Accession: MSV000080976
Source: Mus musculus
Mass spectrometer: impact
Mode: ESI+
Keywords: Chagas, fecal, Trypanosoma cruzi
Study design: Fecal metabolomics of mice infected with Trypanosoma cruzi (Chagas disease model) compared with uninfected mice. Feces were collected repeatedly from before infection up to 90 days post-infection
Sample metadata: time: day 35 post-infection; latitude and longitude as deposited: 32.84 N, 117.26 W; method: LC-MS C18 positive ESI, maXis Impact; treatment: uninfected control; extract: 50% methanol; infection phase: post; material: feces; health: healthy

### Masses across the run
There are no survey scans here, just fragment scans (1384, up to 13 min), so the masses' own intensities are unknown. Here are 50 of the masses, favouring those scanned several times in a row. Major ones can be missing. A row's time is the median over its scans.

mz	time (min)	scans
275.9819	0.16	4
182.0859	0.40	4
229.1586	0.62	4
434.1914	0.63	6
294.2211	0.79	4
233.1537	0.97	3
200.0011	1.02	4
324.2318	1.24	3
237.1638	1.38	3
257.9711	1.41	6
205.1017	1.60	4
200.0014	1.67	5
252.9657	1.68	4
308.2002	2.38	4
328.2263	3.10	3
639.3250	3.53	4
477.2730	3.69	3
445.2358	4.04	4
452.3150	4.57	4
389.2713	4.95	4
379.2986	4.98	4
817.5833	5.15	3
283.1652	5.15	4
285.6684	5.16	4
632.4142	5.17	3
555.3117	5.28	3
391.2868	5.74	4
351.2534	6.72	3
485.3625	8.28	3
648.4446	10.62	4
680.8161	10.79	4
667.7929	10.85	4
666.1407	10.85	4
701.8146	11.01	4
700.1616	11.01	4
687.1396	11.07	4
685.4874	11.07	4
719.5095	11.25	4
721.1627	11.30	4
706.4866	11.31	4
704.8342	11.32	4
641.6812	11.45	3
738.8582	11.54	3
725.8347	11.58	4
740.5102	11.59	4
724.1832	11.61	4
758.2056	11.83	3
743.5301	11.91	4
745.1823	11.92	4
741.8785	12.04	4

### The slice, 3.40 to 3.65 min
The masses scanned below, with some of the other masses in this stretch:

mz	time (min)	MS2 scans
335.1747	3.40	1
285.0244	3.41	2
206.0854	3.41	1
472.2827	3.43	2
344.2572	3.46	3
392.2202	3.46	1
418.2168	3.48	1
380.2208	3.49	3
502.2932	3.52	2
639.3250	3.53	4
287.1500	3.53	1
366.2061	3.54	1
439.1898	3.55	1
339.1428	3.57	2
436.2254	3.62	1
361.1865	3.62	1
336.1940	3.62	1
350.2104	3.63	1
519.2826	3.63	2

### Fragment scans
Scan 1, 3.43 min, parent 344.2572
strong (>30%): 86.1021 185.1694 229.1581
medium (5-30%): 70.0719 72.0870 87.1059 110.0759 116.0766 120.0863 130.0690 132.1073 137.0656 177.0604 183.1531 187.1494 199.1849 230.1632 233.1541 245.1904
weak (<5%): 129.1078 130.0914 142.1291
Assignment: C17H34N3O4+; most likely C17H33N3O4 as [M+H]+. No structure assigned. Some main peaks are unassigned, so the spectrum may be mixed.

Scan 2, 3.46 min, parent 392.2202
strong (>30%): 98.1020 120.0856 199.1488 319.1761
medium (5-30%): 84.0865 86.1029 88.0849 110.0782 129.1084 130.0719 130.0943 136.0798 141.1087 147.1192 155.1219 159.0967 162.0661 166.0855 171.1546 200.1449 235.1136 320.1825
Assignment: Best ion formula, uncertain: C20H30N3O5+. A better scan would help confirm this.

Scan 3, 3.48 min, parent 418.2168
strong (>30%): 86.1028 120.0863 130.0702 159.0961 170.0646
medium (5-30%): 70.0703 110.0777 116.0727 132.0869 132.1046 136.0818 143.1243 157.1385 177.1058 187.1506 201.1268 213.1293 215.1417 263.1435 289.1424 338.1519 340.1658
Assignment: Low-mass fragments fit 116.0727 C5H10NO2+.

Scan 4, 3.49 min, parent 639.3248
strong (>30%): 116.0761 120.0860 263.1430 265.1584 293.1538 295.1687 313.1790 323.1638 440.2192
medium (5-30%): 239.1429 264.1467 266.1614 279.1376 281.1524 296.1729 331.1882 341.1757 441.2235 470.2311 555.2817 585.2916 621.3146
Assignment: Best ion formula, uncertain: C30H47N4O11+.
Ranked candidates for C30H46N4O11 [M+H]+: 14% CC(C)CC(NC(=O)C(NCC(=O)C(O)C(O)C(O)CO)C(C)O)C(=O)NC(Cc1ccccc1)C(=O)N1CCCC1C(=O)O (in silico) | 86% not listed
Peaks: 281.1524 = C14H21N2O4+ | 331.1882 = C15H27N2O6+ | 585.2916 = C30H41N4O8+ | 621.3146 = C30H45N4O10+

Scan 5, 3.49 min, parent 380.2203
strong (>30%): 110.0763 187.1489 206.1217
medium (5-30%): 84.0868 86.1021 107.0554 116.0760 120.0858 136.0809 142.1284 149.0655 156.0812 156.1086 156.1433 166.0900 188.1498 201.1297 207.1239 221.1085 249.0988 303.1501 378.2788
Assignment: Composition C19H30N3O5+; not identified further. A better scan would help confirm this. Some main peaks are unassigned, so the spectrum may be mixed.

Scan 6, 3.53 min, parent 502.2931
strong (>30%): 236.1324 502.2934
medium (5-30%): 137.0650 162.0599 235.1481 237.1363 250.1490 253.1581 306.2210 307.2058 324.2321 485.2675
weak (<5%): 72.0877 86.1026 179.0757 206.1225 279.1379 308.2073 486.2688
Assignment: Best ion formula, uncertain: C27H40N3O6+.
Ranked candidates for C27H39N3O6 [M+H]+: 9% COc1cc(CCC(=O)NCCCN(CCCCN)C(=O)CCc2ccc(O)c(OC)c2)ccc1O (in silico) | 4% COc1cc(CCC(=O)NCCCCNCCCNC(=O)CCc2ccc(O)c(OC)c2)ccc1O (in silico) | 87% not listed
Peaks: 235.1481 = C18H19+ | 485.2675 = C27H37N2O6+ | 502.2934 = precursor

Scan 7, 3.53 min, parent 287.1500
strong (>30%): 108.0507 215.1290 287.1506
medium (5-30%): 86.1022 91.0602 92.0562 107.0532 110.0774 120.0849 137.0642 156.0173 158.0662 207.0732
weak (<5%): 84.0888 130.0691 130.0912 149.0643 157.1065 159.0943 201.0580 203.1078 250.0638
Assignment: Best ion formula, uncertain: C12H24NaO6+. A better scan would help confirm this.

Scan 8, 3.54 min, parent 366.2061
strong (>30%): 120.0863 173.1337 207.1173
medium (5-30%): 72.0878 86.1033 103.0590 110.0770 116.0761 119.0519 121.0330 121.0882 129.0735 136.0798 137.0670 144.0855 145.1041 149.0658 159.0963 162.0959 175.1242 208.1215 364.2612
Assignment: Best ion formula, uncertain: C18H28N3O5+. A better scan would help confirm this.

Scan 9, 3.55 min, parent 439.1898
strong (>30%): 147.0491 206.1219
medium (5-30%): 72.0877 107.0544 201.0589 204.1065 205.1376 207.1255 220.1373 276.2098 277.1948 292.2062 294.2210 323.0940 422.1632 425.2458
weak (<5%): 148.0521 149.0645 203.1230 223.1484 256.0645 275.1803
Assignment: Best ion formula, uncertain: C24H27N2O6+. A better scan would help confirm this. Some main peaks are unassigned, so the spectrum may be mixed.

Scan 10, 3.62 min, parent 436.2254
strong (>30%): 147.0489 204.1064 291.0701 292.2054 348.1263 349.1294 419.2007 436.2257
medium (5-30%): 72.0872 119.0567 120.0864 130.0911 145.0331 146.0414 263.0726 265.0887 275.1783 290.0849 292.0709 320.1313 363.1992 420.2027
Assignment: C25H30N3O4+; most likely C25H29N3O4 as [M+H]+. No structure assigned.

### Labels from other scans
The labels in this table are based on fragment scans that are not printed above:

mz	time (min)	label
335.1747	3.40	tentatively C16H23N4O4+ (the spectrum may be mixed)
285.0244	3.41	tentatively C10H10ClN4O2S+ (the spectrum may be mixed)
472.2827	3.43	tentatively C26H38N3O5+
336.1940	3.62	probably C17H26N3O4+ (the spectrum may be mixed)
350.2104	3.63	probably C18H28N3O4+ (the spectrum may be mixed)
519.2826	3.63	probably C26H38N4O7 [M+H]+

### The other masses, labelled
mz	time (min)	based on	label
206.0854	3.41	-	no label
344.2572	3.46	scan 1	probably C17H33N3O4 [M+H]+ (the spectrum may be mixed)
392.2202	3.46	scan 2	tentatively C20H30N3O5+
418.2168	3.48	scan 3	no label
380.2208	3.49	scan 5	probably C19H30N3O5+ (the spectrum may be mixed)
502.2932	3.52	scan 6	tentatively C27H40N3O6+
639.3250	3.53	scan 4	tentatively C30H47N4O11+
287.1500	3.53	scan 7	tentatively C12H24NaO6+, in a PEG-type series, so probably a contaminant
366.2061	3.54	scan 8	tentatively C18H28N3O5+
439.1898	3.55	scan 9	tentatively C24H27N2O6+ (the spectrum may be mixed)
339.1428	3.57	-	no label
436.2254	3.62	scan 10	probably C25H29N3O4 [M+H]+
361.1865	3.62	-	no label